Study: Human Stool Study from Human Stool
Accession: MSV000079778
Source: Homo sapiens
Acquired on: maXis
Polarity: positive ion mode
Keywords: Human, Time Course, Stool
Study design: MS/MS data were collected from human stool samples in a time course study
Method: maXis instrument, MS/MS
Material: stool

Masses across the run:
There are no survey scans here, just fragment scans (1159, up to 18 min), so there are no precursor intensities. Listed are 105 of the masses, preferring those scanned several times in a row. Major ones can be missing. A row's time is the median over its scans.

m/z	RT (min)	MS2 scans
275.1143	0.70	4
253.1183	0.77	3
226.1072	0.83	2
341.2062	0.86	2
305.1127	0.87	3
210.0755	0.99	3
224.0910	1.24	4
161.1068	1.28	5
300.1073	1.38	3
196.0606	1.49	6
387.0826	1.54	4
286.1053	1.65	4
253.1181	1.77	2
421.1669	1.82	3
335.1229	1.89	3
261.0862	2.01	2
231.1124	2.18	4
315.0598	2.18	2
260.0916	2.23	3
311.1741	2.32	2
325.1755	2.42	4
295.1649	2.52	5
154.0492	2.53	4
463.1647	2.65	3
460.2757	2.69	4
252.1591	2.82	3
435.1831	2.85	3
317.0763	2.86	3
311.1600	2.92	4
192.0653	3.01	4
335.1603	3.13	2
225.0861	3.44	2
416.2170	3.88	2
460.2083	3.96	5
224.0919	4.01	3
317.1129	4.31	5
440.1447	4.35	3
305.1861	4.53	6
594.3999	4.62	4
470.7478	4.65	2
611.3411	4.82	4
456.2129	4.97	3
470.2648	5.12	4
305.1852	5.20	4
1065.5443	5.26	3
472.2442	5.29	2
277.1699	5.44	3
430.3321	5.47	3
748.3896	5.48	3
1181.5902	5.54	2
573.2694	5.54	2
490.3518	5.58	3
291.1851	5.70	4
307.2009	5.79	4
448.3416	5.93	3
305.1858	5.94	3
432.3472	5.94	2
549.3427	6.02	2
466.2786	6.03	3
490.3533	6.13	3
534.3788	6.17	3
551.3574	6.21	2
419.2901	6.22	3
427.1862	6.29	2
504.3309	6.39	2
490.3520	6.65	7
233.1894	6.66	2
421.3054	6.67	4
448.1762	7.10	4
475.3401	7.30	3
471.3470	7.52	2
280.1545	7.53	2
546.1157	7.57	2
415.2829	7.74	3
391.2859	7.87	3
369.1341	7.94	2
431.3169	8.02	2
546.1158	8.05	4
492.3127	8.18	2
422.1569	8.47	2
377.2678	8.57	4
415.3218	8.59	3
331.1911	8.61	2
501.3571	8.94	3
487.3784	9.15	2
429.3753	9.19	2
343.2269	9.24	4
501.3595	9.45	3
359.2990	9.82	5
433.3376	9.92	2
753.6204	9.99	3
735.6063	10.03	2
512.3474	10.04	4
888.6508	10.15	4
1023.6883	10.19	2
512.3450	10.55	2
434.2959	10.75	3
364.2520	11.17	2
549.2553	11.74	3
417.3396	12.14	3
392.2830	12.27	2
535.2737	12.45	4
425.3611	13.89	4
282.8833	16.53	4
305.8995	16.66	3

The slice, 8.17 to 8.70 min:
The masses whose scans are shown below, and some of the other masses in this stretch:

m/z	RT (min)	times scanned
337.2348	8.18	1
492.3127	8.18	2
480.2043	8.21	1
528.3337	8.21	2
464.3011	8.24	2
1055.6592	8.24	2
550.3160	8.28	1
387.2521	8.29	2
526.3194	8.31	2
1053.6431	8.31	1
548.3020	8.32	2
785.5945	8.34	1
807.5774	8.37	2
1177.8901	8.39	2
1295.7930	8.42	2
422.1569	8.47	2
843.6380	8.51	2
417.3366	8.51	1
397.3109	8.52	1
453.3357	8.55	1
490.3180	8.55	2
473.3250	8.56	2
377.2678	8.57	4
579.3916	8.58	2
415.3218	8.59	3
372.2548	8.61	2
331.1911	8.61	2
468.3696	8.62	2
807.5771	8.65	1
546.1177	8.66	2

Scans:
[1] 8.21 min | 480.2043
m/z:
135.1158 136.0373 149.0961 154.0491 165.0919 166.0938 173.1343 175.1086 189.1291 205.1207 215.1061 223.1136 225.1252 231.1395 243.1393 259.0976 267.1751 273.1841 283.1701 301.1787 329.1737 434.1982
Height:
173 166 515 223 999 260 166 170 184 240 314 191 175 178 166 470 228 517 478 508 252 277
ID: Losses from the precursor: CH2O2 to 434.1982. Small ions: 165.0919 C10H13O2+. Formula: undetermined. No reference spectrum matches.

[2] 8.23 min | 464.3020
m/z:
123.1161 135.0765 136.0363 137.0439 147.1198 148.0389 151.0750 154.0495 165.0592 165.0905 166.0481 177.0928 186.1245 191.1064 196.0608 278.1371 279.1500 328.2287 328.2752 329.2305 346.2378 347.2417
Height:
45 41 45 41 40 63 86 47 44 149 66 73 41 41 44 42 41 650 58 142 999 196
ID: Ion formula probably C26H42NO6+. A better scan would help confirm this. (p = 0.77).
Ranked candidates for C26H41NO6 [M+H]+:
CCCCCCCCCCOc1ccc(NC=C(C(=O)OCC)C(=O)OCC)cc1OCC: 0.11
none of these: 0.89
Assigned peaks:
m/z 346.2378 C21H32NO3+
m/z 328.2287 C21H30NO2+
m/z 278.1371 C15H20NO4+
m/z 196.0608 C9H10NO4+
m/z 191.1064 C12H15O2+
m/z 165.0905 C10H13O2+
m/z 154.0495 C7H8NO3+
m/z 151.0750 C9H11O2+
m/z 148.0389 C8H6NO2+
m/z 137.0439 C4H9O5+
m/z 123.1161 C9H15+

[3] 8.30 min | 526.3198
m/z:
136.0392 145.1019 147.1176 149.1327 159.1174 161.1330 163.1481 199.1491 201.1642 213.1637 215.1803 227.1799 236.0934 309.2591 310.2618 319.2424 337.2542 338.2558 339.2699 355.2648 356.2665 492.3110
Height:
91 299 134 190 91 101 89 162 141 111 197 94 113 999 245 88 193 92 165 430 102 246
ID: Small ions: 163.1481 C12H19+, 161.1330 C12H17+, 159.1174 C12H15+, 149.1327 C11H17+, 147.1176 C11H15+, 145.1019 C11H13+. Formula: undetermined. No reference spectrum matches. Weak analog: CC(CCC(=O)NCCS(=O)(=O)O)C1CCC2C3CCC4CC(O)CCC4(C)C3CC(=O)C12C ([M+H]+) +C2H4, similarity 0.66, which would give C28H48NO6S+.

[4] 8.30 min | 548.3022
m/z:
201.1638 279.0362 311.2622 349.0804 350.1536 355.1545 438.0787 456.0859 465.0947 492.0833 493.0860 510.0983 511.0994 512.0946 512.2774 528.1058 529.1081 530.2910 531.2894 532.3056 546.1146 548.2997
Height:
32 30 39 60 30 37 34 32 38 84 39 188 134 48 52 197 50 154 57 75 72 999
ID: Losses from the precursor: H2O to 530.2910, 2 H2O to 512.2774. Formula: undetermined. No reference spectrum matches.

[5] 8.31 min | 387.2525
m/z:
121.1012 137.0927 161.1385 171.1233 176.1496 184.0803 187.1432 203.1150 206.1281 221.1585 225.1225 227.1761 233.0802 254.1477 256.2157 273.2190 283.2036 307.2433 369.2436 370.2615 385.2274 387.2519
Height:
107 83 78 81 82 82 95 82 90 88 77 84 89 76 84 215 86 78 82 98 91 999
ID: Ion formula probably C24H35O4+. A better scan would help confirm this.

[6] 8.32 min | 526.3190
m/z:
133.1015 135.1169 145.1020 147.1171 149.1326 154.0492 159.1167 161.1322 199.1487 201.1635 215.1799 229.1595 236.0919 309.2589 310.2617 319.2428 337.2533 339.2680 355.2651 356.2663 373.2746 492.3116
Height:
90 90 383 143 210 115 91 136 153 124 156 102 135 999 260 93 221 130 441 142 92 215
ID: Small ions: 161.1322 C12H17+, 159.1167 C12H15+, 149.1326 C11H17+, 147.1171 C11H15+, 145.1020 C11H13+, 135.1169 C10H15+, 133.1015 C10H13+. Formula: undetermined. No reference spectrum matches. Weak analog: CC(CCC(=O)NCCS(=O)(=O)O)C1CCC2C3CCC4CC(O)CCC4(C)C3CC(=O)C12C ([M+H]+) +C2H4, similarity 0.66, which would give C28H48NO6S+.

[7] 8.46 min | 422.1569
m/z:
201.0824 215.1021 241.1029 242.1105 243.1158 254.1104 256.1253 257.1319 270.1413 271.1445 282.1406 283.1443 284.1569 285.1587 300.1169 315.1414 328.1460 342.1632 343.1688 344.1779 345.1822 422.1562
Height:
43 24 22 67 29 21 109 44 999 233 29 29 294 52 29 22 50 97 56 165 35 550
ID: [M+H]+ of C20H24FN3O4S; a weak lead is CC(C)c1nc(N(C)S(C)(=O)=O)nc(-c2ccc(F)cc2)c1C=CC1OCCO1 or something close to it. (p = 0.52).
Assigned peaks:
m/z 422.1562 C20H25FN3O4S+ (precursor)
m/z 344.1779 C19H23FN3O2+
m/z 242.1105 C11H17FN3S+
m/z 201.0824 C12H10FN2+

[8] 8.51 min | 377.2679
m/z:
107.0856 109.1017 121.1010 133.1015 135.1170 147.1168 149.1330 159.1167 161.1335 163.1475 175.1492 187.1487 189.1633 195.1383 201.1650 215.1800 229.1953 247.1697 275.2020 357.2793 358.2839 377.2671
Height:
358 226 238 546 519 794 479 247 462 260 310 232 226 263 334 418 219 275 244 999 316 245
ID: Ion formula probably C23H37O4+. (p = 0.79).
Assigned peaks:
m/z 377.2671 C23H37O4+ (precursor)
m/z 275.2020 C18H27O2+
m/z 247.1697 C16H23O2+
m/z 229.1953 C17H25+
m/z 215.1800 C16H23+
m/z 201.1650 C15H21+
m/z 195.1383 C12H19O2+
m/z 189.1633 C14H21+
m/z 187.1487 C14H19+
m/z 175.1492 C13H19+
m/z 163.1475 C12H19+
m/z 159.1167 C12H15+
m/z 149.1330 C11H17+
m/z 147.1168 C11H15+
m/z 135.1170 C10H15+
m/z 133.1015 C10H13+
m/z 121.1010 C9H13+
m/z 109.1017 C8H13+
m/z 107.0856 C8H11+

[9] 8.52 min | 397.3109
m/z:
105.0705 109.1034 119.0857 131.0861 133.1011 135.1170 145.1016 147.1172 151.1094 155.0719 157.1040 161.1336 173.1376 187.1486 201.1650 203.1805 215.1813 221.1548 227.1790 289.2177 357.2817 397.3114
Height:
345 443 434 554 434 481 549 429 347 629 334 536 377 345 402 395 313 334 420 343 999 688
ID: C27H41O2+; most likely C27H44O4 as [M+H-2H2O]+. No structure assigned.

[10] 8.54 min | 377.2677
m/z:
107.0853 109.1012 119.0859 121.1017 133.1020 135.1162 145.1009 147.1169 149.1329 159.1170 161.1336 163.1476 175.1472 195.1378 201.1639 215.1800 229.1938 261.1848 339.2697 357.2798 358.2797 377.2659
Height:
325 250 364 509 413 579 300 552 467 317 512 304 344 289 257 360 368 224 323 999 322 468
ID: Ion formula probably C23H37O4+. (p = 0.79).
Assigned peaks:
m/z 377.2659 C23H37O4+ (precursor)
m/z 261.1848 C17H25O2+
m/z 229.1938 C17H25+
m/z 215.1800 C16H23+
m/z 201.1639 C15H21+
m/z 195.1378 C12H19O2+
m/z 175.1472 C13H19+
m/z 163.1476 C12H19+
m/z 159.1170 C12H15+
m/z 149.1329 C11H17+
m/z 147.1169 C11H15+
m/z 145.1009 C11H13+
m/z 135.1162 C10H15+
m/z 133.1020 C10H13+
m/z 121.1017 C9H13+
m/z 119.0859 C9H11+
m/z 109.1012 C8H13+
m/z 107.0853 C8H11+

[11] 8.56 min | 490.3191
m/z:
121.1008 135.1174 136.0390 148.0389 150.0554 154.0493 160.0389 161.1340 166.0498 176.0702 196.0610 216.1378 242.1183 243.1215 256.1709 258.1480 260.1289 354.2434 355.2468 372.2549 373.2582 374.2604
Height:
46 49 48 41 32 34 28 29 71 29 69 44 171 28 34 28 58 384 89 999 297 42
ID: C28H44NO6+; most likely C28H43NO6 as [M+H]+. No structure assigned. (p = 0.81).
Assigned peaks:
m/z 372.2549 C23H34NO3+
m/z 354.2434 C23H32NO2+
m/z 260.1289 C15H18NO3+
m/z 242.1183 C15H16NO2+
m/z 216.1378 C14H18NO+
m/z 196.0610 C9H10NO4+
m/z 166.0498 C8H8NO3+
m/z 148.0389 C8H6NO2+
m/z 136.0390 C7H6NO2+
m/z 135.1174 C10H15+
m/z 121.1008 C9H13+

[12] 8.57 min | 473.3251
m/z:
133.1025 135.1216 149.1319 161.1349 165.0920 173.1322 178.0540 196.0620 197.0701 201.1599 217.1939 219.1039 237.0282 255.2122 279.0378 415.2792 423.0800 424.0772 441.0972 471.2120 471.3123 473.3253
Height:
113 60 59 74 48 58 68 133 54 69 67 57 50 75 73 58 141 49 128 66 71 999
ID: Ion formula C27H46NaO5+; adduct and structure open. This ion alone may not settle the call.

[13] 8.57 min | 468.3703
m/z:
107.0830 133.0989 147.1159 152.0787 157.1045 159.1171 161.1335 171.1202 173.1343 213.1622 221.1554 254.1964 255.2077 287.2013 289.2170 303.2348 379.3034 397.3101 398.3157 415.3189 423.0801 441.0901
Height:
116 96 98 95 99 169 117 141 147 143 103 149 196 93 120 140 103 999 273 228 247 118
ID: [M+NH4]+ of C27H46O5; a weak lead is trihydroxycholestanoic acid, CC(CCCC(C)C1CCC2C3C(O)CC4CC(O)CCC4(C)C3CC(O)C12C)C(=O)O or something close to it.

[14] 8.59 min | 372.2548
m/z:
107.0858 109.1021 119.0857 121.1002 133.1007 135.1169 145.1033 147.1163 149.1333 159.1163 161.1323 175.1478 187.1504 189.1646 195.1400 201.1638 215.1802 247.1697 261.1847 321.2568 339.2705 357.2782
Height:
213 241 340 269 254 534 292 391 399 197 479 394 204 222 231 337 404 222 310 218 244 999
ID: Small ions: 161.1323 C12H17+, 159.1163 C12H15+, 149.1333 C11H17+, 147.1163 C11H15+, 135.1169 C10H15+, 133.1007 C10H13+, 119.0857 C9H11+, 109.1021 C8H13+, 107.0858 C8H11+. Formula: undetermined. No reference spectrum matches.

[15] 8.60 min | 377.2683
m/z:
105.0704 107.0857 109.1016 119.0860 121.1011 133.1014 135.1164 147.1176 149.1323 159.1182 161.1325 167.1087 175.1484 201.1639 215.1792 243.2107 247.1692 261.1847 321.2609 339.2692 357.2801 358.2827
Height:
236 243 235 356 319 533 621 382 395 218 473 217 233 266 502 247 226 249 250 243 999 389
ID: Ion formula probably C23H37O4+. (p = 0.79).
Assigned peaks:
m/z 261.1847 C17H25O2+
m/z 247.1692 C16H23O2+
m/z 243.2107 C18H27+
m/z 215.1792 C16H23+
m/z 201.1639 C15H21+
m/z 175.1484 C13H19+
m/z 161.1325 C12H17+
m/z 149.1323 C11H17+
m/z 147.1176 C11H15+
m/z 135.1164 C10H15+
m/z 133.1014 C10H13+
m/z 121.1011 C9H13+
m/z 119.0860 C9H11+
m/z 109.1016 C8H13+
m/z 107.0857 C8H11+
m/z 105.0704 C8H9+

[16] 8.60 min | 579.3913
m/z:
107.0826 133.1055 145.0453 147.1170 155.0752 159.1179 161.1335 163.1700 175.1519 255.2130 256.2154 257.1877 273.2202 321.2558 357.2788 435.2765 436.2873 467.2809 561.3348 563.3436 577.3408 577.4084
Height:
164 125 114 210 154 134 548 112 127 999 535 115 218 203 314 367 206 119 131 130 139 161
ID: Ion formula C33H55O8+; adduct and structure open.

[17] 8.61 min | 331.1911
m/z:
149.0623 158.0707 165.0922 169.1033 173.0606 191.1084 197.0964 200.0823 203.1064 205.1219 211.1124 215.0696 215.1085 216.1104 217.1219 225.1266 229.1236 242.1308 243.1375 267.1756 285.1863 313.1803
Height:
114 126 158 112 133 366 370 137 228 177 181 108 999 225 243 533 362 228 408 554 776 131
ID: [M+H]+ of C20H26O4; best candidate, uncertain: Carnosol, CC(C)c1cc2c(c(O)c1O)C13CCCC(C)(C)C1CC2OC3=O. (p = 0.62). Class: Prenol lipids.
Ranked candidates for C20H26O4 [M+H]+:
Carnosol, CC(C)c1cc2c(c(O)c1O)C13CCCC(C)(C)C1CC2OC3=O: 0.62
CC(C)c1cc2c(c(O)c1O)C1C3CCC(C)(C)C1CC2OC3=O: 0.05
CC(C)c1cc(O)c2c(c1O)C1CC3C(C)(C)CCCC23C(=O)O1: 0.04
CC(C)C1=CC(=O)C2=C(CCC3C(C)(C)CCCC23C(=O)O)C1=O: 0.03
none of these: 0.26
Assigned peaks:
m/z 313.1803 C20H25O3+
m/z 285.1863 C19H25O2+
m/z 267.1756 C19H23O+
m/z 243.1375 C16H19O2+
m/z 242.1308 C16H18O2+•
m/z 229.1236 C15H17O2+
m/z 225.1266 C16H17O+
m/z 217.1219 C14H17O2+
m/z 215.0696 C13H11O3+
m/z 211.1124 C15H15O+
m/z 205.1219 C13H17O2+
m/z 203.1064 C13H15O2+
m/z 200.0823 C13H12O2+•
m/z 197.0964 C14H13O+
m/z 173.0606 C11H9O2+

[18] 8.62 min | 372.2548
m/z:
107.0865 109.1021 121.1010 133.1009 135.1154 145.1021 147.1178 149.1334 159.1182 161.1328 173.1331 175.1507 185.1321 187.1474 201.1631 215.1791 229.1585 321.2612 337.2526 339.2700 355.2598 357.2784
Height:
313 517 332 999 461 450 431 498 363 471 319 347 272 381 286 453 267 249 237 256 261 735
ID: Small ions: 173.1331 C13H17+, 161.1328 C12H17+, 149.1334 C11H17+, 147.1178 C11H15+, 145.1021 C11H13+, 133.1009 C10H13+, 121.1010 C9H13+, 109.1021 C8H13+, 107.0865 C8H11+. Formula: undetermined. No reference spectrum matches.

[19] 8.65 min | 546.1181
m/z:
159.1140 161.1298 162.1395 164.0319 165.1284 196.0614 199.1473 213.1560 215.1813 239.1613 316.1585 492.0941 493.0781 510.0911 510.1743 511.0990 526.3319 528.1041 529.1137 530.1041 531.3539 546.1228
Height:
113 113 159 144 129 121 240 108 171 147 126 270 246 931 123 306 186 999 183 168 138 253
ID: Losses from the precursor: H2O to 528.1041. Small ions: 165.1284 C11H17O+. Formula: undetermined. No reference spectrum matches.

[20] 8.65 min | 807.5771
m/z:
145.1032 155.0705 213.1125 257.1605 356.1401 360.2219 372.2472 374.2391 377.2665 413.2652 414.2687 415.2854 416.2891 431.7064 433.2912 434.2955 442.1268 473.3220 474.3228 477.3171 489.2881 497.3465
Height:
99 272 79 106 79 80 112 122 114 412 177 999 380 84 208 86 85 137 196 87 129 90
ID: Ion formula probably C48H80NaO8+. (p = 0.80).
Assigned peaks:
m/z 415.2854 C26H39O4+
m/z 213.1125 C11H17O4+
m/z 155.0705 C8H11O3+

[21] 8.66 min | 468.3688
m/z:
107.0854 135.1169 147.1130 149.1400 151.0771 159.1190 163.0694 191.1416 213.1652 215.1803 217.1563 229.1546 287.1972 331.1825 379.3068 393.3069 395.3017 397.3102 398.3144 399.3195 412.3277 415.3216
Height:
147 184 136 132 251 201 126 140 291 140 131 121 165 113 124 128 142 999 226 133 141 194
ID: C27H50NO5+; most likely C27H46O5 as [M+NH4]+. No structure assigned.

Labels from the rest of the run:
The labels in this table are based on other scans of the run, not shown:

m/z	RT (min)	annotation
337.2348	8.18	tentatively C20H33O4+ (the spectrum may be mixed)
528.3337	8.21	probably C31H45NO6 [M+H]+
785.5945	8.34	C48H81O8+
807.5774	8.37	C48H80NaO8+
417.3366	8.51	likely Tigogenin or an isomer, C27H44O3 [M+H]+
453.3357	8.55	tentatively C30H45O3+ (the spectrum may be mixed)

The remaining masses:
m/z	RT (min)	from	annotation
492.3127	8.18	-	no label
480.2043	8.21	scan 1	no label
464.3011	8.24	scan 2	tentatively C26H42NO6+
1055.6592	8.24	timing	probably [2M+H]+ of the molecule that gives 528.3337 (C31H45NO6)
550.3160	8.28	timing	probably [M+Na]+ of the molecule that gives 528.3337 (C31H45NO6)
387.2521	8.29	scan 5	tentatively C24H35O4+
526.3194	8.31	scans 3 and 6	no label
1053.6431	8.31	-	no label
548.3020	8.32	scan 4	no label
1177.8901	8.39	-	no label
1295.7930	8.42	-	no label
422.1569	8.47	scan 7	tentatively CC(C)c1nc(N(C)S(C)(=O)=O)nc(-c2ccc(F)cc2)c1C=CC1OCCO1 or an isomer, C20H24FN3O4S [M+H]+
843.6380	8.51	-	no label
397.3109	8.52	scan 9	probably C27H44O4 [M+H-2H2O]+
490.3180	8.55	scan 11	probably C28H43NO6 [M+H]+
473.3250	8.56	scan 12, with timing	probably [M+Na]+ of the molecule that gives 468.3696 (tentatively trihydroxycholestanoic acid or an isomer)
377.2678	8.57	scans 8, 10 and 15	tentatively C23H37O4+
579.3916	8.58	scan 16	probably C33H55O8+
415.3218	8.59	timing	probably [M+H-2H2O]+ of the molecule that gives 468.3696 (tentatively trihydroxycholestanoic acid or an isomer)
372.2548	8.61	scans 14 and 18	no label
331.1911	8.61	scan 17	tentatively Carnosol, C20H26O4 [M+H]+
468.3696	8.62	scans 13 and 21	tentatively trihydroxycholestanoic acid or an isomer, C27H46O5 [M+NH4]+
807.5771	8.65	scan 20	tentatively C48H80NaO8+
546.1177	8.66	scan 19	no label

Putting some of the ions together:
- At 8.21 min, 3 masses probably come from one molecule, C31H45NO6: 528.3337 [M+H]+, 550.3160 [M+Na]+ and 1055.6592 [2M+H]+.
- At 8.62 min, 3 masses probably come from one molecule, tentatively trihydroxycholestanoic acid or an isomer (C27H46O5): 468.3696 [M+NH4]+, 473.3250 [M+Na]+ and 415.3218 [M+H-2H2O]+.